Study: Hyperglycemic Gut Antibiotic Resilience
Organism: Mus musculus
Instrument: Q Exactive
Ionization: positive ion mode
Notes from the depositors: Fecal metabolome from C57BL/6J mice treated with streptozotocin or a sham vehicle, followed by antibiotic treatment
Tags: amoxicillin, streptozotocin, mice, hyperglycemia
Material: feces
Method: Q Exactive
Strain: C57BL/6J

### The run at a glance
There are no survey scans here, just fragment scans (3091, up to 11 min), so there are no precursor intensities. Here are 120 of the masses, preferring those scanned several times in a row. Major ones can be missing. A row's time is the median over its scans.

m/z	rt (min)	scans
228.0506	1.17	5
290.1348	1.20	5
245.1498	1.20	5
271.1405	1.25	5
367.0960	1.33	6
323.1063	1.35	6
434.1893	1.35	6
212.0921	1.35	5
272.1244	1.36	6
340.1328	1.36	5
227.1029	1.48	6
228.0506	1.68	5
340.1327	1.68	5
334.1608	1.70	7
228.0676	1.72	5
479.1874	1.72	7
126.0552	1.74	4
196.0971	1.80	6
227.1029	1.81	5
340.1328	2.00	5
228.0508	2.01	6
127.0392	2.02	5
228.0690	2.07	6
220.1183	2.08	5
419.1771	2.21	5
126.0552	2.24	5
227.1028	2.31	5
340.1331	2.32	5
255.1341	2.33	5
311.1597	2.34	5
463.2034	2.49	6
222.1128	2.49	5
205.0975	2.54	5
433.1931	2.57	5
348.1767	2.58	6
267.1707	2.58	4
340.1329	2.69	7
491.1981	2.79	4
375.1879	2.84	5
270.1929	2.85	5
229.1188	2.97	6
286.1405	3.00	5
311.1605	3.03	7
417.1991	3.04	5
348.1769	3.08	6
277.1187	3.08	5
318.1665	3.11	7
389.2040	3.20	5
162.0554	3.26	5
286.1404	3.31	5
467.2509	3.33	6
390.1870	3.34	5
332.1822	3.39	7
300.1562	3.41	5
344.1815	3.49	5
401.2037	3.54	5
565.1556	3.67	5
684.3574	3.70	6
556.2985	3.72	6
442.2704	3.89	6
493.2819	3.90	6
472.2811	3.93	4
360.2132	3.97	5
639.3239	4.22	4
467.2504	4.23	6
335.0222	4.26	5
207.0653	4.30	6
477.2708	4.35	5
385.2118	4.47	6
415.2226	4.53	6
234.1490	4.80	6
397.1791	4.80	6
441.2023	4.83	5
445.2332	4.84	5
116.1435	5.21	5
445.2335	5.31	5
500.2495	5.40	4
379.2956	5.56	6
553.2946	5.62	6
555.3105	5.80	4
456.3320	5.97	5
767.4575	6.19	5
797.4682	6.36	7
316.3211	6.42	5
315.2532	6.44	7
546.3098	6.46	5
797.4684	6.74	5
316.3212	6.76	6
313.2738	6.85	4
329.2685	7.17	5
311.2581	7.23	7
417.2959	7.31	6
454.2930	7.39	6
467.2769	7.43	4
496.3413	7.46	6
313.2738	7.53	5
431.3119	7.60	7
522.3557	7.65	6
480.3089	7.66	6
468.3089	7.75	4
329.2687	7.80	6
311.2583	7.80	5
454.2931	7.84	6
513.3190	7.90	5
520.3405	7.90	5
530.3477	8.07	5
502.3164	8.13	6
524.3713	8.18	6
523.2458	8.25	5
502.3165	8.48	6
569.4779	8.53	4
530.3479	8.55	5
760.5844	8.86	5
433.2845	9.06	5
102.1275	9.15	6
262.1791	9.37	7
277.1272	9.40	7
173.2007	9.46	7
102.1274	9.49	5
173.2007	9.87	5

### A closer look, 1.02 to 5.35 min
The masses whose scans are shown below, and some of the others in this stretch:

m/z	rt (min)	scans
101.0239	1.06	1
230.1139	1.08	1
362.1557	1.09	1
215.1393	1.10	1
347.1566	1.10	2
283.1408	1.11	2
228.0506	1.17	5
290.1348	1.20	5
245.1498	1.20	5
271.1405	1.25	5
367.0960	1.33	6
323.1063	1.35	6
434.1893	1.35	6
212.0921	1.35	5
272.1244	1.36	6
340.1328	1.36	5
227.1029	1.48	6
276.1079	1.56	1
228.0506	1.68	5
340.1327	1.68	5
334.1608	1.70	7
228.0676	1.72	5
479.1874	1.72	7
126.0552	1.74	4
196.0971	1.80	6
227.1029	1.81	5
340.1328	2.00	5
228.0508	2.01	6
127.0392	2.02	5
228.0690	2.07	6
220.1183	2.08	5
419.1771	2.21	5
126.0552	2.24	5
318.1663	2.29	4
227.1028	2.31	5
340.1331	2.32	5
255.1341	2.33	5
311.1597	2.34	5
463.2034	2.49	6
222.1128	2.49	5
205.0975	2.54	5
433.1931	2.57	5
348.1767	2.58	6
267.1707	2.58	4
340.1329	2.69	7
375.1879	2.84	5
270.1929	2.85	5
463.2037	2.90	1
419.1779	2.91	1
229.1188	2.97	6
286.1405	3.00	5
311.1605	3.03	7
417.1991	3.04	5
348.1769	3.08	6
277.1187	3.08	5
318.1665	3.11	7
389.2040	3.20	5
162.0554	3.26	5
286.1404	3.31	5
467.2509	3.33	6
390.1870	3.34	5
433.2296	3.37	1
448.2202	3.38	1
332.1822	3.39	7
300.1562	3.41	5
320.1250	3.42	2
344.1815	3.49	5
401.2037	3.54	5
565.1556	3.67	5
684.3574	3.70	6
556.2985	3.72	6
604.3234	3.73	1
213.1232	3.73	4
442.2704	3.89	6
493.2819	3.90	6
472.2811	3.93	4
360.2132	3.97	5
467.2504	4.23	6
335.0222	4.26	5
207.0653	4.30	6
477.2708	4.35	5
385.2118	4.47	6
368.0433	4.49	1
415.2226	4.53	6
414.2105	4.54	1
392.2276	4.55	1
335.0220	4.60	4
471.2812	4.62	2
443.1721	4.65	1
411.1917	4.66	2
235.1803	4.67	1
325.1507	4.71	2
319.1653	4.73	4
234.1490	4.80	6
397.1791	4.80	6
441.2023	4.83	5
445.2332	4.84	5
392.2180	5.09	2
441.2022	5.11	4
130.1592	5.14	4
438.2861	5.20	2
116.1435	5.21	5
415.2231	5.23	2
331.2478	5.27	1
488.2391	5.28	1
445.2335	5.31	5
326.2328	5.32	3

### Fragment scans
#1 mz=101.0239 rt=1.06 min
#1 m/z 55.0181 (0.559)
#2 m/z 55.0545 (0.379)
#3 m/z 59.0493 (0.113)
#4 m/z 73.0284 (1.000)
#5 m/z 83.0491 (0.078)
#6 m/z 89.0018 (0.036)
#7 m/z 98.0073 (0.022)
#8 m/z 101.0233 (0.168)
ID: Ion formula C4H5O3+; adduct and structure open.
Peak formulas, by exact mass:
55.0181: C3H3O+ (CH2O2 lost)
73.0284: C3H5O2+ (CO lost)
101.0233: C4H5O3+ precursor

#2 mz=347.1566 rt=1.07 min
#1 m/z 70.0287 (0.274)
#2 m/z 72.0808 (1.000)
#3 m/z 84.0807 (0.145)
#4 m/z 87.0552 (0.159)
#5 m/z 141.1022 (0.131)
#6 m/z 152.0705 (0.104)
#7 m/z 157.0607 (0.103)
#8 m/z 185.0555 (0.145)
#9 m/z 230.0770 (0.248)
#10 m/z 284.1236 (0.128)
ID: C13H23N4O7+; most likely C13H22N4O7 as [M+H]+. No structure assigned.
Peak formulas, by exact mass:
70.0287: C3H4NO+
72.0808: C4H10N+
84.0807: C5H10N+
87.0552: C3H7N2O+
141.1022: C7H13N2O+
152.0705: C8H10NO2+ (C5H13N3O5 lost)
157.0607: C6H9N2O3+ (C7H14N2O4 lost)
185.0555: C7H9N2O4+ (C6H14N2O3 lost)
230.0770: C8H12N3O5+ (C5H11NO2 lost)
284.1236: C12H18N3O5+ (CH5NO2 lost)

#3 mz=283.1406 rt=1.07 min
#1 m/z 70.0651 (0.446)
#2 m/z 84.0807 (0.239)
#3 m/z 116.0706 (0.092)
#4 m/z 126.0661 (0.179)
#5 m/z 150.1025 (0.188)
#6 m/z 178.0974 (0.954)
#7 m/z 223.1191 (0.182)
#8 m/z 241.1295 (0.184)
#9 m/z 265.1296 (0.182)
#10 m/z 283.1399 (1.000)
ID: Best ion formula, uncertain: C12H19N4O4+.
Peak formulas, by exact mass:
70.0651: C4H8N+
84.0807: C5H10N+ (C7H9N3O4 lost)
116.0706: C5H10NO2+ (C7H9N3O2 lost)
126.0661: C5H8N3O+ (C7H11NO3 lost)
150.1025: C8H12N3+ (C4H7NO4 lost)
178.0974: C9H12N3O+ (C3H7NO3 lost)
223.1191: C10H15N4O2+ (C2H4O2 lost)
241.1295: C10H17N4O3+ (C2H2O lost)
265.1296: C12H17N4O3+ (H2O lost)
283.1399: C12H19N4O4+ precursor

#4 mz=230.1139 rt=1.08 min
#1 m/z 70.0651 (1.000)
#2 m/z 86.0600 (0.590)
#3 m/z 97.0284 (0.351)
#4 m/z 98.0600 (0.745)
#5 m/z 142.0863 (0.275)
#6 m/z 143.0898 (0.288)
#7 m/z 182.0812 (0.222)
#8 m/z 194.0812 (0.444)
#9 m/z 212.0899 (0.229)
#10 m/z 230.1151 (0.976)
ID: Formula candidates: C9H16N3O4+, score 0.81. The first would be C9H15N3O4 as [M+H]+. Under C9H16N3O4+: assigned product ions: 142.0863 C7H12NO2+, 98.0600 C5H8NO+, 97.0284 C5H5O2+, 86.0600 C4H8NO+, 70.0651 C4H8N+. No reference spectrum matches.

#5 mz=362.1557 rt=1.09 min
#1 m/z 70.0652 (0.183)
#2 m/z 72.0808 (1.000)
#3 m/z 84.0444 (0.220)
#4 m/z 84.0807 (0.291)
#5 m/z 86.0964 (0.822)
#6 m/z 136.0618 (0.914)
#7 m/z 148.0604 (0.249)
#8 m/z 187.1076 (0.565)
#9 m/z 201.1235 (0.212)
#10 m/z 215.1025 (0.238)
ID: Best ion formula, uncertain: C14H24N3O8+. Another ion of the same compound would help confirm this.
Peak formulas, by exact mass:
70.0652: C4H8N+
72.0808: C4H10N+
84.0444: C4H6NO+
84.0807: C5H10N+
86.0964: C5H12N+
148.0604: C5H10NO4+
187.1076: C8H15N2O3+ (C6H9NO5 lost)
201.1235: C9H17N2O3+ (C5H7NO5 lost)
215.1025: C9H15N2O4+ (C5H9NO4 lost)

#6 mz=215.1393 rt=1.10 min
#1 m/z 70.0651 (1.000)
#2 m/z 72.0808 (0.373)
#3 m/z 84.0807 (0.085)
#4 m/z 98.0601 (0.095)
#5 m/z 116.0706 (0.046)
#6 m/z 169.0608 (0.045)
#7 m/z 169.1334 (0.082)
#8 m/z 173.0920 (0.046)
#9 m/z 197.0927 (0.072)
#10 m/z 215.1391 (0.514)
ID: C10H19N2O3+; most likely C10H18N2O3 as [M+H]+. No structure assigned. Class: Carboxylic acids and derivatives.
Ranked candidates for C10H18N2O3 [M+H]+:
1-[2-(propylamino)acetyl]pyrrolidine-2-carboxylic acid, CCCNCC(=O)N1CCCC1C(=O)O: 0.07
Valylproline, CC(C)C(N)C(=O)N1CCCC1C(=O)O: 0.05
1-[2-(propan-2-ylamino)acetyl]pyrrolidine-2-carboxylic acid, CC(C)NCC(=O)N1CCCC1C(=O)O: 0.04
not listed: 0.84
Peak formulas, by exact mass:
70.0651: C4H8N+ (C6H11NO3 lost)
72.0808: C4H10N+ (C6H9NO3 lost)
84.0807: C5H10N+ (C5H9NO3 lost)
98.0601: C5H8NO+ (C5H11NO2 lost)
116.0706: C5H10NO2+ (C5H9NO lost)
169.1334: C9H17N2O+ (CH2O2 lost)
173.0920: C7H13N2O3+ (C3H6 lost)
215.1391: C10H19N2O3+ precursor

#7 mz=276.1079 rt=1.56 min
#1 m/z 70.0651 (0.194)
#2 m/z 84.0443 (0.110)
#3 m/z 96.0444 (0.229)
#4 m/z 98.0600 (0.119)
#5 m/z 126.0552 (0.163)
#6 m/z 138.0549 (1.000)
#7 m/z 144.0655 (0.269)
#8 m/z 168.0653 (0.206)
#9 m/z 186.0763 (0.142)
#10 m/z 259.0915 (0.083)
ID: Likely N-Acetylmuramic Acid, CC(=O)NC1C(O)OC(CO)C(O)C1OC(C)C(=O)O (C11H19NO8, [M+H-H2O]+).
Ranked candidates:
N-Acetylmuramic Acid, CC(=O)NC1C(O)OC(CO)C(O)C1OC(C)C(=O)O as [M+H-H2O]+: 0.74
CC(O)=NC1C2OCC(O2)C(O)C1OC(C)C(=O)O as [M+H]+: 0.13
not listed: 0.13
Peak formulas, by exact mass:
70.0651: C4H8N+
84.0443: C4H6NO+ (C7H12O6 lost)
96.0444: C5H6NO+ (C6H12O6 lost)
98.0600: C5H8NO+ (C6H10O6 lost)
126.0552: C6H8NO2+ (C5H10O5 lost)
138.0549: C7H8NO2+ (C4H10O5 lost)
144.0655: C6H10NO3+ (C5H8O4 lost)
168.0653: C8H10NO3+ (C3H8O4 lost)
186.0763: C8H12NO4+ (C3H6O3 lost)

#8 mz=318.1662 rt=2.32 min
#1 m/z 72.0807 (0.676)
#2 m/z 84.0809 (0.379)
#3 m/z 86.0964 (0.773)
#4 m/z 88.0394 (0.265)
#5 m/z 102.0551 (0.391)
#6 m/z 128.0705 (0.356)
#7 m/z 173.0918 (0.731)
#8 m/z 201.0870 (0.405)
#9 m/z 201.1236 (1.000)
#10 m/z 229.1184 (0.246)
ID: C13H24N3O6+; most likely C13H23N3O6 as [M+H]+. No structure assigned. A better scan would help confirm this.
Peak formulas, by exact mass:
72.0807: C4H10N+
84.0809: C5H10N+
86.0964: C5H12N+
88.0394: C3H6NO2+
102.0551: C4H8NO2+
128.0705: C6H10NO2+ (C7H14N2O4 lost)
173.0918: C7H13N2O3+ (C6H11NO3 lost)
201.0870: C8H13N2O4+ (C5H11NO2 lost)
201.1236: C9H17N2O3+ (C4H7NO3 lost)
229.1184: C10H17N2O4+ (C3H7NO2 lost)

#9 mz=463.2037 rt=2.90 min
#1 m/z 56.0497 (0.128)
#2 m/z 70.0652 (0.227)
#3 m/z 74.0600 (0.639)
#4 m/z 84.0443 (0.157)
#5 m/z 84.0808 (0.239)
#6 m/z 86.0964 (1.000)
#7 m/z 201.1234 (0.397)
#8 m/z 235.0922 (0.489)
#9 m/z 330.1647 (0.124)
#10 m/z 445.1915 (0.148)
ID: C18H31N4O10+; most likely C18H30N4O10 as [M+H]+. No structure assigned. Class: Polypeptides.
Ranked candidates for C18H30N4O10 [M+H]+:
Asp-Leu-Thr-Asp, CC(C)CC(NC(=O)C(N)CC(=O)O)C(=O)NC(C(=O)NC(CC(=O)O)C(=O)O)C(C)O: 0.12
CC(C)CC(N)C(=O)NC(CC(=O)O)C(=O)NC(C(=O)NC(CC(=O)O)C(=O)O)C(C)O (in silico): 0.09
not listed: 0.79
Peak formulas, by exact mass:
56.0497: C3H6N+
70.0652: C4H8N+
74.0600: C3H8NO+
84.0443: C4H6NO+
84.0808: C5H10N+
86.0964: C5H12N+
201.1234: C9H17N2O3+
235.0922: C8H15N2O6+
330.1647: C14H24N3O6+ (C4H7NO4 lost)
445.1915: C18H29N4O9+ (H2O lost)

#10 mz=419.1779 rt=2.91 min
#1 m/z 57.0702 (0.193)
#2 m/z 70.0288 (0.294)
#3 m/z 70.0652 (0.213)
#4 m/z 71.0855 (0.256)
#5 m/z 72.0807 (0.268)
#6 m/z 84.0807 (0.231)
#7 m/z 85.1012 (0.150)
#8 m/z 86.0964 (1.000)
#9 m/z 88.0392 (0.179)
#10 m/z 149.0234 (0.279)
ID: C16H27N4O9+; most likely C16H26N4O9 as [M+H]+. No structure assigned.
Peak formulas, by exact mass:
57.0702: C4H9+
70.0288: C3H4NO+
70.0652: C4H8N+
71.0855: C5H11+
72.0807: C4H10N+
84.0807: C5H10N+
85.1012: C6H13+
86.0964: C5H12N+
88.0392: C3H6NO2+
149.0234: C8H5O3+

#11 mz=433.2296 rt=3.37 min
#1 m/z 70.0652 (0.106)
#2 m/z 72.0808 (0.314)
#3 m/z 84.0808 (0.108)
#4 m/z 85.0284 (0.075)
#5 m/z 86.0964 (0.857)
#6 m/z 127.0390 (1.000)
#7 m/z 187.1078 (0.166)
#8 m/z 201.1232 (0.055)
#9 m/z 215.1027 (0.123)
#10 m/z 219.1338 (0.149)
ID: C18H33N4O8+; most likely C18H32N4O8 as [M+H]+. No structure assigned.
Ranked candidates for C18H32N4O8 [M+H]+:
Asp-Leu-Val-Ser, CC(C)CC(NC(=O)C(N)CC(=O)O)C(=O)NC(C(=O)NC(CO)C(=O)O)C(C)C: 0.08
CCC(C)C(NC(=O)C(CC(=O)O)NC(=O)C(N)C(C)C)C(=O)NC(CO)C(=O)O (in silico): 0.03
not listed: 0.89
Peak formulas, by exact mass:
70.0652: C4H8N+
72.0808: C4H10N+
84.0808: C5H10N+
85.0284: C4H5O2+
86.0964: C5H12N+
127.0390: C6H7O3+
187.1078: C8H15N2O3+
201.1232: C9H17N2O3+
215.1027: C9H15N2O4+
219.1338: C9H19N2O4+

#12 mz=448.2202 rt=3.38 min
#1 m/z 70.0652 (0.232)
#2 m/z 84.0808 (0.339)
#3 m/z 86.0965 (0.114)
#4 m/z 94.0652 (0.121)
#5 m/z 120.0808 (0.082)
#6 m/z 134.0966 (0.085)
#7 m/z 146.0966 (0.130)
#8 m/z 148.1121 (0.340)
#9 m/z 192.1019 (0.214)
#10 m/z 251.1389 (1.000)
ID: Low-mass fragments fit 148.1121 C10H14N+, 146.0966 C10H12N+, 134.0966 C9H12N+, 120.0808 C8H10N+, 94.0652 C6H8N+, 86.0965 C5H12N+, 84.0808 C5H10N+, 70.0652 C4H8N+. Often a marker: 84.0808 (lysine or pipecolate immonium), 70.0652 (proline immonium); isomers are possible. Formula: undetermined. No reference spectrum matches.

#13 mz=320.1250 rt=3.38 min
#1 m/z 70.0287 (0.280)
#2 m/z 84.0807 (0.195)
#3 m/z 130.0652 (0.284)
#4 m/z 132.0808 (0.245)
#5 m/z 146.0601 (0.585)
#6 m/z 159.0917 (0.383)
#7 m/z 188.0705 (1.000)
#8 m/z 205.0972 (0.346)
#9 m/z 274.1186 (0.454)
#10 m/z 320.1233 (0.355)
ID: [M+H]+ of C15H17N3O5; a weak lead is NC(CC(=O)NC(Cc1c[nH]c2ccccc12)C(=O)O)C(=O)O or something close to it.
Ranked candidates for C15H17N3O5 [M+H]+:
NC(CC(=O)NC(Cc1c[nH]c2ccccc12)C(=O)O)C(=O)O: 0.40
aspartyltryptophan, NC(CC(=O)O)C(=O)NC(Cc1c[nH]c2ccccc12)C(=O)O: 0.21
not listed: 0.39
Peak formulas, by exact mass:
70.0287: C3H4NO+
84.0807: C5H10N+
130.0652: C9H8N+ (C6H10N2O5 lost)
132.0808: C9H10N+ (C6H8N2O5 lost)
146.0601: C9H8NO+ (C6H10N2O4 lost)
159.0917: C10H11N2+ (C5H7NO5 lost)
188.0705: C11H10NO2+ (C4H8N2O3 lost)
205.0972: C11H13N2O2+ (C4H5NO3 lost)
274.1186: C14H16N3O3+ (CH2O2 lost)
320.1233: C15H18N3O5+ precursor

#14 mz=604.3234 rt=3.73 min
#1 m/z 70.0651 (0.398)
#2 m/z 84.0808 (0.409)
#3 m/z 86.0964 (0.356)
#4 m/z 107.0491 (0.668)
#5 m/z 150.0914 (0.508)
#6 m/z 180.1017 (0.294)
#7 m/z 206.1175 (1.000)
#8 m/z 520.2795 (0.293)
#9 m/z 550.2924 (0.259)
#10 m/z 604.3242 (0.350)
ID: Best ion formula, uncertain: C31H46N3O9+.
Ranked candidates for C31H45N3O9 [M+H]+:
O=C(CCc1ccc(O)cc1)NCCCN(CCCCNCC(=O)C(O)C(O)C(O)CO)C(=O)CCc1ccc(O)cc1 (in silico): 0.14
not listed: 0.86
Peak formulas, by exact mass:
70.0651: C4H8N+
84.0808: C5H10N+
86.0964: C5H12N+
107.0491: C7H7O+
150.0914: C9H12NO+
180.1017: C10H14NO2+
206.1175: C12H16NO2+
520.2795: C30H38N3O5+
550.2924: C31H40N3O6+ (3 H2O lost)
604.3242: C31H46N3O9+ precursor

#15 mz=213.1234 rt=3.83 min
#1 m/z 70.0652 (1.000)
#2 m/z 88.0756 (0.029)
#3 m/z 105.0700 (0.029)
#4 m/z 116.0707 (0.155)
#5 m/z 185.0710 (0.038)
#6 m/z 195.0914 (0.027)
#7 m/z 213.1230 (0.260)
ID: [M+H]+ of C10H16N2O3; a weak lead is Pro-Pro, O=C(O)C1CCCN1C(=O)C1CCCN1 or something close to it.
Peak formulas, by exact mass:
70.0652: C4H8N+ (C6H9NO3 lost)
116.0707: C5H10NO2+ (C5H7NO lost)
213.1230: C10H17N2O3+ precursor

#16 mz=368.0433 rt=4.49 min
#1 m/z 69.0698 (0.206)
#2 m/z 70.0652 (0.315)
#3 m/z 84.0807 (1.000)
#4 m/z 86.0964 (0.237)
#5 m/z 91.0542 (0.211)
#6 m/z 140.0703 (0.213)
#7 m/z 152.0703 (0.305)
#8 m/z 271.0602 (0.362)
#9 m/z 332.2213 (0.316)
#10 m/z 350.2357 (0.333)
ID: Ion formula C15H14NO8S+; adduct and structure open. A better scan would help confirm this.

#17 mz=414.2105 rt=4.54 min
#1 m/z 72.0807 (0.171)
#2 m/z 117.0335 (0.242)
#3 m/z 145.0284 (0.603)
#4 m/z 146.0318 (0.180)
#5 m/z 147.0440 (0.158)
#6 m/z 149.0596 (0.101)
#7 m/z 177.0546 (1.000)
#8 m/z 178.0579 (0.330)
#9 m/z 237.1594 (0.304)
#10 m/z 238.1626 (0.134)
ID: C23H29N2O5+; most likely C23H28N2O5 as [M+H]+. No structure assigned. The selected precursor is its M+1 isotope peak.

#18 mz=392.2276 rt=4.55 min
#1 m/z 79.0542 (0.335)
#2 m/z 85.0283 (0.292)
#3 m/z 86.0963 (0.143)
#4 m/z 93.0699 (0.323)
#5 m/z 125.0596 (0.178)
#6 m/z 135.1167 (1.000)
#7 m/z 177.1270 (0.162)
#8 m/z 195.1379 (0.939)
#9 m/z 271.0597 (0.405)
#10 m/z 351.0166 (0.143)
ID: Likely CCC=CCC1C(CC(=O)O)CCC1OC1OC(CO)C(O)C(O)C1O or a close isomer (C18H30O8, [M+NH4]+).
Ranked candidates for C18H30O8 [M+NH4]+:
CCC=CCC1C(CC(=O)O)CCC1OC1OC(CO)C(O)C(O)C1O: 0.35
CCC=CCC1CCC(OC2OC(CO)C(O)C(O)C2O)C1CC(=O)O: 0.06
not listed: 0.59
Peak formulas, by exact mass:
79.0542: C6H7+
85.0283: C4H5O2+
93.0699: C7H9+
125.0596: C7H9O2+
135.1167: C10H15+
177.1270: C12H17O+
195.1379: C12H19O2+ (C6H15NO6 lost)

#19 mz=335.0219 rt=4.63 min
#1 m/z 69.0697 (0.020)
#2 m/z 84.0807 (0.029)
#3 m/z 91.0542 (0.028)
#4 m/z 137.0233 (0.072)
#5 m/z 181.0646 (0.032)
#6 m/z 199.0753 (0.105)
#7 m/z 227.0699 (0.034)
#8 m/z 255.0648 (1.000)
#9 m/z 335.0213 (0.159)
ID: C15H11O7S+; most likely C15H10O7S as [M+H]+. No structure assigned. Class: Isoflavonoids.
Ranked candidates for C15H10O7S [M+H]+:
[3-(4-hydroxyphenyl)-4-oxochromen-7-yl] hydrogen sulfate, O=c1c(-c2ccc(O)cc2)coc2cc(OS(=O)(=O)O)ccc12: 0.19
Daidzein 4'-sulfate, O=c1c(-c2ccc(OS(=O)(=O)O)cc2)coc2cc(O)ccc12: 0.12
not listed: 0.69
Peak formulas, by exact mass:
137.0233: C7H5O3+ (C8H6O4S lost)
199.0753: C13H11O2+ (C2O5S lost)
255.0648: C15H11O4+ (SO3 lost)
335.0213: C15H11O7S+ precursor

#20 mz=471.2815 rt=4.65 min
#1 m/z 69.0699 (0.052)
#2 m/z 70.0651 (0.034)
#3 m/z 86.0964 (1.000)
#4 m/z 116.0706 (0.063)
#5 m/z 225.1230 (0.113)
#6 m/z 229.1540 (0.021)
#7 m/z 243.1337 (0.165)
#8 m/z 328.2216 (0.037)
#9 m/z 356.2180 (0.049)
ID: C22H39N4O7+; most likely C22H38N4O7 as [M+H]+. No structure assigned.
Peak formulas, by exact mass:
69.0699: C5H9+
86.0964: C5H12N+
116.0706: C5H10NO2+
225.1230: C11H17N2O3+
243.1337: C11H19N2O4+
356.2180: C17H30N3O5+ (C5H9NO2 lost)

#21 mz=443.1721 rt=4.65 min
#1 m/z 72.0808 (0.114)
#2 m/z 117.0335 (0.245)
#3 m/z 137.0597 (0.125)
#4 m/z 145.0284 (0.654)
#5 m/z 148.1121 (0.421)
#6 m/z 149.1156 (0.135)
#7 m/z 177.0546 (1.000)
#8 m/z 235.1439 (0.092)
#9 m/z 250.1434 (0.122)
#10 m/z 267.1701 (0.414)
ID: Low-mass fragments fit 148.1121 C10H14N+, 72.0808 C4H10N+. Formula: undetermined. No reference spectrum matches.

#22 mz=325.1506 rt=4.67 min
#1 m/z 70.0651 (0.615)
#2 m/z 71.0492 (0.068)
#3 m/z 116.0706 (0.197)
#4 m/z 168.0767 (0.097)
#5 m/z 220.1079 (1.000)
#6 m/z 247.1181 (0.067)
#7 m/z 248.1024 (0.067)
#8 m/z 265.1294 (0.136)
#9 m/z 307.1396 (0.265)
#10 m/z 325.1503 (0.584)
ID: C14H21N4O5+; most likely C14H20N4O5 as [M+H]+. No structure assigned.
Peak formulas, by exact mass:
70.0651: C4H8N+
71.0492: C4H7O+
116.0706: C5H10NO2+
168.0767: C7H10N3O2+ (C7H11NO3 lost)
220.1079: C11H14N3O2+ (C3H7NO3 lost)
247.1181: C12H15N4O2+ (C2H6O3 lost)
248.1024: C12H14N3O3+ (C2H7NO2 lost)
265.1294: C12H17N4O3+ (C2H4O2 lost)
307.1396: C14H19N4O4+ (H2O lost)
325.1503: C14H21N4O5+ precursor

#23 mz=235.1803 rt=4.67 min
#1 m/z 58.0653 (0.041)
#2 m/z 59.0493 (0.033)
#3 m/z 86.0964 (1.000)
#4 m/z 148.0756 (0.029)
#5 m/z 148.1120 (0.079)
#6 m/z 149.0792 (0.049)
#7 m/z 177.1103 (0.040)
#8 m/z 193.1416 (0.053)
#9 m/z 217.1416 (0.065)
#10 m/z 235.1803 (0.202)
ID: C14H23N2O+; most likely C14H22N2O as [M+H]+. No structure assigned.
Ranked candidates for C14H22N2O [M+H]+:
N-(2,6-dimethylphenyl)-2-(propylamino)propanamide, CCCNC(C)C(=O)Nc1c(C)cccc1C: 0.21
not listed: 0.79
Peak formulas, by exact mass:
58.0653: C3H8N+ (C11H15NO lost)
86.0964: C5H12N+ (C9H11NO lost)
148.1120: C10H14N+ (C4H9NO lost)
235.1803: C14H23N2O+ precursor

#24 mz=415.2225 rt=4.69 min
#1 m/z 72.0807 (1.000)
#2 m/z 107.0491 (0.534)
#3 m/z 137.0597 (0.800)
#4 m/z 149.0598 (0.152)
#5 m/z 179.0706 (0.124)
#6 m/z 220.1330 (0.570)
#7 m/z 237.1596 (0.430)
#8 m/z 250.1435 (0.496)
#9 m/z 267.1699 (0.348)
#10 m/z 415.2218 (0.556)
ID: C23H31N2O5+; most likely C23H30N2O5 as [M+H]+. No structure assigned.
Ranked candidates for C23H30N2O5 [M+H]+:
COc1cc(CCC(=O)NCCCCNC(=O)CCc2ccc(O)cc2)ccc1O (in silico): 0.21
not listed: 0.79
Peak formulas, by exact mass:
72.0807: C4H10N+
107.0491: C7H7O+
137.0597: C8H9O2+
149.0598: C9H9O2+
179.0706: C10H11O3+
220.1330: C13H18NO2+ (C10H13NO3 lost)
237.1596: C13H21N2O2+ (C10H10O3 lost)
250.1435: C14H20NO3+ (C9H11NO2 lost)
267.1699: C14H23N2O3+ (C9H8O2 lost)
415.2218: C23H31N2O5+ precursor

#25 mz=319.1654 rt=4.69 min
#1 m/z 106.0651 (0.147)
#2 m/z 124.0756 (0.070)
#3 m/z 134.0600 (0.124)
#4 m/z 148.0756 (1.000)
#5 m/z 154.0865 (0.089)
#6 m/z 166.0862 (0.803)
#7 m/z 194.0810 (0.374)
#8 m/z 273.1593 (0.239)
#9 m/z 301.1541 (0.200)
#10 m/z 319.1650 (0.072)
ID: C17H23N2O4+; most likely C17H22N2O4 as [M+H]+. No structure assigned.
Peak formulas, by exact mass:
106.0651: C7H8N+
124.0756: C7H10NO+ (C10H13NO3 lost)
134.0600: C8H8NO+ (C9H15NO3 lost)
148.0756: C9H10NO+ (C8H13NO3 lost)
154.0865: C8H12NO2+ (C9H11NO2 lost)
166.0862: C9H12NO2+ (C8H11NO2 lost)
194.0810: C10H12NO3+ (C7H11NO lost)
273.1593: C16H21N2O2+ (CH2O2 lost)
301.1541: C17H21N2O3+ (H2O lost)
319.1650: C17H23N2O4+ precursor

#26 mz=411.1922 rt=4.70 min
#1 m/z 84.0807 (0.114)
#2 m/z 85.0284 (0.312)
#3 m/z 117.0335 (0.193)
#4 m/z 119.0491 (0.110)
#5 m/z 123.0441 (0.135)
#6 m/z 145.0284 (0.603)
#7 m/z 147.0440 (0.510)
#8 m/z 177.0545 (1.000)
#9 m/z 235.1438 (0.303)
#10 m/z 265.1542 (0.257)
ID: C23H27N2O5+; most likely C23H26N2O5 as [M+H]+. No structure assigned.
Ranked candidates for C23H26N2O5 [M+H]+:
COc1cc(C=CC(=O)NCCCCNC(=O)C=Cc2ccc(O)cc2)ccc1O: 0.46
Coumaroyl feruloylputrescine, COc1cc(C=CC(=O)N(CCCCN)C(=O)C=Cc2ccc(O)cc2)ccc1O: 0.07
not listed: 0.47
Peak formulas, by exact mass:
84.0807: C5H10N+
85.0284: C4H5O2+
117.0335: C8H5O+
119.0491: C8H7O+
123.0441: C7H7O2+
145.0284: C9H5O2+
147.0440: C9H7O2+
177.0545: C10H9O3+
235.1438: C13H19N2O2+ (C10H8O3 lost)
265.1542: C14H21N2O3+ (C9H6O2 lost)

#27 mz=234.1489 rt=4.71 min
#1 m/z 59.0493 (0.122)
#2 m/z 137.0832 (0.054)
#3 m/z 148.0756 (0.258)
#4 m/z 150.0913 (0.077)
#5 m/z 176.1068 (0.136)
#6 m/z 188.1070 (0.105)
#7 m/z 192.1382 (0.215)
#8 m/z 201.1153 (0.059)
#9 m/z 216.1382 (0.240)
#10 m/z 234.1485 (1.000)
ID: Ion formula C14H20NO2+; adduct and structure open.
Peak formulas, by exact mass:
59.0493: C3H7O+ (C11H13NO lost)
137.0832: C8H11NO+•
148.0756: C9H10NO+ (C5H10O lost)
150.0913: C9H12NO+ (C5H8O lost)
176.1068: C11H14NO+ (C3H6O lost)
188.1070: C12H14NO+ (C2H6O lost)
192.1382: C12H18NO+ (C2H2O lost)
201.1153: C13H15NO+•
216.1382: C14H18NO+ (H2O lost)
234.1485: C14H20NO2+ precursor

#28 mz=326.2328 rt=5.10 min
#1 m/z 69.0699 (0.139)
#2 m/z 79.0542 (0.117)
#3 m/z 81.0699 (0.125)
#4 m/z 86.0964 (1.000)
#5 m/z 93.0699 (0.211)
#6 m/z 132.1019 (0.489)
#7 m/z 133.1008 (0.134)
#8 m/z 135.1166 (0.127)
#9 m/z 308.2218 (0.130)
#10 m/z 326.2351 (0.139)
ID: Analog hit: JA-L-Ile | CCC=CCC1C(=O)CCC1CC(=O)NC(C(=O)O)C(C)CC | [M+H]+ | delta +2.0157 | +H2. So [M+H]+ of C18H31NO4. The formula is firmer than the structure.
Peak formulas, by exact mass:
69.0699: C5H9+
79.0542: C6H7+
81.0699: C6H9+
86.0964: C5H12N+
93.0699: C7H9+
132.1019: C6H14NO2+ (C12H18O2 lost)
133.1008: C10H13+ (C8H19NO4 lost)
135.1166: C10H15+ (C8H17NO4 lost)
308.2218: C18H30NO3+ (H2O lost)
326.2351: C18H32NO4+ precursor

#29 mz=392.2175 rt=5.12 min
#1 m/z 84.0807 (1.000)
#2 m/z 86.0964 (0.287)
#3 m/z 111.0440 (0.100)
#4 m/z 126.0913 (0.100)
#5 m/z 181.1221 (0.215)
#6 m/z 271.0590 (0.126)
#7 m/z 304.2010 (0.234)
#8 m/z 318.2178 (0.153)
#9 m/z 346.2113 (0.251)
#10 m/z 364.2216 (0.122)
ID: Ion formula C20H30N3O5+; adduct and structure open. Class: Carboxylic acids and derivatives.
Peak formulas, by exact mass:
84.0807: C5H10N+
86.0964: C5H12N+
111.0440: C6H7O2+
126.0913: C7H12NO+
181.1221: C11H17O2+
304.2010: C17H26N3O2+ (C3H4O3 lost)
318.2178: C18H28N3O2+ (C2H2O3 lost)
346.2113: C19H28N3O3+ (CH2O2 lost)
364.2216: C19H30N3O4+ (CO lost)

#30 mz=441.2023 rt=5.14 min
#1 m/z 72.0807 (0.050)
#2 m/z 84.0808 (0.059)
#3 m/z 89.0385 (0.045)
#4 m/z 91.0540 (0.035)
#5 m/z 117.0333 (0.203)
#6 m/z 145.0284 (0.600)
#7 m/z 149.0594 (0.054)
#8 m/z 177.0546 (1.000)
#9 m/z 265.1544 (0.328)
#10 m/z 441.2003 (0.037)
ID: Level 3: C24H28N2O6 | [M+H]+ | Diferuloyl putrescine or isomer | COc1cc(C=CC(=O)NCCCCNC(=O)C=Cc2ccc(O)c(OC)c2)ccc1O.
Peak formulas, by exact mass:
117.0333: C8H5O+
145.0284: C9H5O2+
149.0594: C9H9O2+
177.0546: C10H9O3+
265.1544: C14H21N2O3+ (C10H8O3 lost)
441.2003: C24H29N2O6+ precursor

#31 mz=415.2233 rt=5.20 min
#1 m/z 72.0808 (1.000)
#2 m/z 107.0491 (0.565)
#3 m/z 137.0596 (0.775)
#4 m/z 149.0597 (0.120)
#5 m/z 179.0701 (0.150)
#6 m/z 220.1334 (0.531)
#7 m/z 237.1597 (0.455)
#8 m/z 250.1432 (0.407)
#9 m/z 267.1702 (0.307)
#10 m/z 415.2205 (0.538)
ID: C23H31N2O5+; most likely C23H30N2O5 as [M+H]+. No structure assigned.
Ranked candidates for C23H30N2O5 [M+H]+:
COc1cc(CCC(=O)NCCCCNC(=O)CCc2ccc(O)cc2)ccc1O (in silico): 0.21
not listed: 0.79
Peak formulas, by exact mass:
72.0808: C4H10N+
107.0491: C7H7O+
137.0596: C8H9O2+
149.0597: C9H9O2+
179.0701: C10H11O3+
220.1334: C13H18NO2+ (C10H13NO3 lost)
237.1597: C13H21N2O2+ (C10H10O3 lost)
250.1432: C14H20NO3+ (C9H11NO2 lost)
267.1702: C14H23N2O3+ (C9H8O2 lost)
415.2205: C23H31N2O5+ precursor

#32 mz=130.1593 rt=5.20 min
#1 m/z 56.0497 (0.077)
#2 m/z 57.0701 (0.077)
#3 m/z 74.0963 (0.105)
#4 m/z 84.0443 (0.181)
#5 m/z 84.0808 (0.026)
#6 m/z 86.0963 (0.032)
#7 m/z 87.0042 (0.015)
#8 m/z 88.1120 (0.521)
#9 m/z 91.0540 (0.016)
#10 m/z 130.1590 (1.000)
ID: Ion formula C8H20N+; adduct and structure open.
Peak formulas, by exact mass:
57.0701: C4H9+ (C4H11N lost)
74.0963: C4H12N+ (C4H8 lost)
86.0963: C5H12N+ (C3H8 lost)
88.1120: C5H14N+ (C3H6 lost)
130.1590: C8H20N+ precursor

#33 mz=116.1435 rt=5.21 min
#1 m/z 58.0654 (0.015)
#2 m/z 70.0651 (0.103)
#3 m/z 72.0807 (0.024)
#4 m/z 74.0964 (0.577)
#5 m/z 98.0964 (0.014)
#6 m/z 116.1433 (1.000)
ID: Ion formula C7H18N+; adduct and structure open. Possibly formed in the source.
Peak formulas, by exact mass:
72.0807: C4H10N+ (C3H8 lost)
74.0964: C4H12N+ (C3H6 lost)
116.1433: C7H18N+ precursor

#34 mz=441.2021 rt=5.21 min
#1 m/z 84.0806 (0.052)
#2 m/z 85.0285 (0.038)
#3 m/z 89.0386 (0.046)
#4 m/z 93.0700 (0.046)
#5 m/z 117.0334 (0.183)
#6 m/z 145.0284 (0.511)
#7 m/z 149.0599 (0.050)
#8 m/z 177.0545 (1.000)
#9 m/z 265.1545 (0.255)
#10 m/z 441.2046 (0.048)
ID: [M+H]+ of C24H28N2O6. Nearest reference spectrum Diferuloyl putrescine, COc1cc(C=CC(=O)NCCCCNC(=O)C=Cc2ccc(O)c(OC)c2)ccc1O; the fit is partial, so an isomer is as likely.
Peak formulas, by exact mass:
117.0334: C8H5O+
145.0284: C9H5O2+
149.0599: C9H9O2+
177.0545: C10H9O3+
265.1545: C14H21N2O3+ (C10H8O3 lost)
441.2046: C24H29N2O6+ precursor

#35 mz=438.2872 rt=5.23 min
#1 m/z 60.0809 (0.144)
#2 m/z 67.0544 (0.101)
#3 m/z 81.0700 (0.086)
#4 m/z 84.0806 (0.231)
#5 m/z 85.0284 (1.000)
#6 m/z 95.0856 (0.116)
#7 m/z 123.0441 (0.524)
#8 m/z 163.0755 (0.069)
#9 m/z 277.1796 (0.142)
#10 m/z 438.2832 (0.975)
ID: acylcarnitine; CAR 17:4;O2; C24H39NO6; [M+H]+.
Peak formulas, by exact mass:
60.0809: C3H10N+
67.0544: C5H7+
81.0700: C6H9+
84.0806: C5H10N+
85.0284: C4H5O2+
95.0856: C7H11+
123.0441: C7H7O2+
163.0755: C10H11O2+
277.1796: C17H25O3+ (C7H15NO3 lost)
438.2832: C24H40NO6+ precursor

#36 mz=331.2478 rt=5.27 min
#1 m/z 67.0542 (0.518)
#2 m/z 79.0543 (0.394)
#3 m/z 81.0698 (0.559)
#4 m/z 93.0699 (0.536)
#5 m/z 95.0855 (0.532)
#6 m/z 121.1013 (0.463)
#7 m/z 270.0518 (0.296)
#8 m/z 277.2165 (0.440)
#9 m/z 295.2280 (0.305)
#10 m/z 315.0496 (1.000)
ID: C18H35O5+; most likely C18H34O5 as [M+H]+. No structure assigned.
Ranked candidates for C18H34O5 [M+H]+:
9-hydroxy-9-(4-hydroxy-5-pentyloxolan-2-yl)nonanoic acid, CCCCCC1OC(C(O)CCCCCCCC(=O)O)CC1O: 0.06
not listed: 0.94
Peak formulas, by exact mass:
67.0542: C5H7+
79.0543: C6H7+
81.0698: C6H9+
93.0699: C7H9+
95.0855: C7H11+
121.1013: C9H13+
277.2165: C18H29O2+ (3 H2O lost)
295.2280: C18H31O3+ (2 H2O lost)

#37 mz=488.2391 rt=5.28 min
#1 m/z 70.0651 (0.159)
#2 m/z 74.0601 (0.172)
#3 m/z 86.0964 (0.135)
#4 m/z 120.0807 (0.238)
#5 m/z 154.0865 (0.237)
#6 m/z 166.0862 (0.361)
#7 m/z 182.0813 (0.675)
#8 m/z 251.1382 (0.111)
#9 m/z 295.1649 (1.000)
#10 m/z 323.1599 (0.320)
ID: Best ion formula, uncertain: C25H34N3O7+.
Peak formulas, by exact mass:
70.0651: C4H8N+
74.0601: C3H8NO+
86.0964: C5H12N+
120.0807: C8H10N+
154.0865: C8H12NO2+
166.0862: C9H12NO2+
182.0813: C9H12NO3+
251.1382: C13H19N2O3+
295.1649: C15H23N2O4+ (C10H11NO3 lost)
323.1599: C16H23N2O5+ (C9H11NO2 lost)

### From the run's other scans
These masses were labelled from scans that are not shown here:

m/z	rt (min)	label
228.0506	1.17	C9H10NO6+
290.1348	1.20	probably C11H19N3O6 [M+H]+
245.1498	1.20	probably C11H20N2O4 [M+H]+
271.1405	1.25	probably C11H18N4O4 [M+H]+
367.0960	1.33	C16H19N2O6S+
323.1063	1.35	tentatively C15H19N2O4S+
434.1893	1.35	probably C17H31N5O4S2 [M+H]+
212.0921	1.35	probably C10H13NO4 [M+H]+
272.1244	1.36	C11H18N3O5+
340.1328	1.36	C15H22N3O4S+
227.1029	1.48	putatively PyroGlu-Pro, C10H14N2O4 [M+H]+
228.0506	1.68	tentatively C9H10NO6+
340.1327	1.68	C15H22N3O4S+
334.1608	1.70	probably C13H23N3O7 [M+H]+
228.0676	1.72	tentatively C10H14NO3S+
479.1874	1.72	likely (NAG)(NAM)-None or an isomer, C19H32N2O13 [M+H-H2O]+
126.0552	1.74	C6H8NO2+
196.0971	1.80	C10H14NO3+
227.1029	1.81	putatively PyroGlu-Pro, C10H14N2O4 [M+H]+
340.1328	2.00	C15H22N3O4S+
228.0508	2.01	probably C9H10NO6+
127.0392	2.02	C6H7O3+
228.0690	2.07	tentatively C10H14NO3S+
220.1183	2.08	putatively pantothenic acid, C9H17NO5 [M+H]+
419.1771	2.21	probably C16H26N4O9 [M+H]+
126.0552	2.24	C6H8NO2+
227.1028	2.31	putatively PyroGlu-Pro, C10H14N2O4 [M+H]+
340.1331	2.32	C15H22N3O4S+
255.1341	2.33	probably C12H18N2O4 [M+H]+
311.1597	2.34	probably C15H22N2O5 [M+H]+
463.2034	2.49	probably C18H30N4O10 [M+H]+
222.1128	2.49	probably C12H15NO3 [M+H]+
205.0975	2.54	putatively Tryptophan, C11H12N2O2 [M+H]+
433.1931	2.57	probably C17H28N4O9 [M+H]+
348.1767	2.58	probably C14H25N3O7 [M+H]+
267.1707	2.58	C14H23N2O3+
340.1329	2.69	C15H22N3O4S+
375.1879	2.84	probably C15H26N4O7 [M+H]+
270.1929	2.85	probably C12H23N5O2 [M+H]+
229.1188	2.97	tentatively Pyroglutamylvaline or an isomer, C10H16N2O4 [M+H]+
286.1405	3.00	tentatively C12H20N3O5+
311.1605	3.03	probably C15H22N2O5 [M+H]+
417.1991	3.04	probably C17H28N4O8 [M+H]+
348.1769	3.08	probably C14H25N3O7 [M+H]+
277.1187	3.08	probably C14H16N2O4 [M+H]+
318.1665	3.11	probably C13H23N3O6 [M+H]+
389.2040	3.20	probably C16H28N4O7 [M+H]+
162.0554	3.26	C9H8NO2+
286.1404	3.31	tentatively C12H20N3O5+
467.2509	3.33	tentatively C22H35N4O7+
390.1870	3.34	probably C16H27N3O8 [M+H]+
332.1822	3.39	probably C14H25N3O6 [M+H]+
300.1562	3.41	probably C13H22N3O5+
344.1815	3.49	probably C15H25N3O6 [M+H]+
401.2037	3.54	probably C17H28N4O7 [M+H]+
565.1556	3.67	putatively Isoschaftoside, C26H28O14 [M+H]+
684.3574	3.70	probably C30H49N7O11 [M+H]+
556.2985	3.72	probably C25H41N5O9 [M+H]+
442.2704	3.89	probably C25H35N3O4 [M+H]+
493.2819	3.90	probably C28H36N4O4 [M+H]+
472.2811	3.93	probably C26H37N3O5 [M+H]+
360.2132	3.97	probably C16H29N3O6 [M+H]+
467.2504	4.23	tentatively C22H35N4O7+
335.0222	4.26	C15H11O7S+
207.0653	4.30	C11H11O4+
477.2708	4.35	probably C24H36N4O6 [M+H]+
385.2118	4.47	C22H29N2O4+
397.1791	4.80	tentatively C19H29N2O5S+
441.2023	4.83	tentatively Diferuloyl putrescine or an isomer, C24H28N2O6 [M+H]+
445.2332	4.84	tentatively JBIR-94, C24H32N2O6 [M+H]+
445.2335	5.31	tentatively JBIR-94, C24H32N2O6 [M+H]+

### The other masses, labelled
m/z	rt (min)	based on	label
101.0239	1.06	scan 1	C4H5O3+
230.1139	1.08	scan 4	no label
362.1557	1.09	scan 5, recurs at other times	tentatively C14H24N3O8+ (perhaps background, or a peak's tail)
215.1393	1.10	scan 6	probably C10H18N2O3 [M+H]+
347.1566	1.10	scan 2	probably C13H22N4O7 [M+H]+
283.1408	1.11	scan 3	tentatively C12H19N4O4+
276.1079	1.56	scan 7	likely N-Acetylmuramic Acid, C11H19NO8 [M+H-H2O]+
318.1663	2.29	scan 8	probably C13H23N3O6 [M+H]+
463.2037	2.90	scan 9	probably C18H30N4O10 [M+H]+
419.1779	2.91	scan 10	probably C16H26N4O9 [M+H]+
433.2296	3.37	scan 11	probably C18H32N4O8 [M+H]+
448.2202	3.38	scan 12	no label
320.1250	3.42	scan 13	tentatively NC(CC(=O)NC(Cc1c[nH]c2ccccc12)C(=O)O)C(=O)O or an isomer, C15H17N3O5 [M+H]+
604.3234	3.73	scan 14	tentatively C31H46N3O9+
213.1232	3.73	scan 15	tentatively Pro-Pro or an isomer, C10H16N2O3 [M+H]+
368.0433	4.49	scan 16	probably C15H14NO8S+
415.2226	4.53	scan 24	probably C23H30N2O5 [M+H]+
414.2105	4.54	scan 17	perhaps an isotope peak of C23H29N2O5+
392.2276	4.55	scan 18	likely CCC=CCC1C(CC(=O)O)CCC1OC1OC(CO)C(O)C(O)C1O or an isomer, C18H30O8 [M+NH4]+
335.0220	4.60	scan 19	probably C15H10O7S [M+H]+
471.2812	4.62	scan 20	probably C22H38N4O7 [M+H]+
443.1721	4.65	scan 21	no label
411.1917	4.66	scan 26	probably C23H26N2O5 [M+H]+
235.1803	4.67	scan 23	probably C14H22N2O [M+H]+
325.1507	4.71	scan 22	probably C14H20N4O5 [M+H]+
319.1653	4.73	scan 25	probably C17H22N2O4 [M+H]+
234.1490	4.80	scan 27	C14H20NO2+
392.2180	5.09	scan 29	C20H30N3O5+
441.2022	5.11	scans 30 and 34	tentatively Diferuloyl putrescine or an isomer, C24H28N2O6 [M+H]+
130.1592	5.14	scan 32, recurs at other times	C8H20N+ (perhaps background, or a peak's tail)
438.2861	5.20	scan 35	CAR 17:4;O2, C24H39NO6 [M+H]+
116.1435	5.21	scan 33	C7H18N+
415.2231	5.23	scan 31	probably C23H30N2O5 [M+H]+
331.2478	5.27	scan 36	probably C18H34O5 [M+H]+
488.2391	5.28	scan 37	tentatively C25H34N3O7+
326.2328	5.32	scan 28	probably C18H31NO4 [M+H]+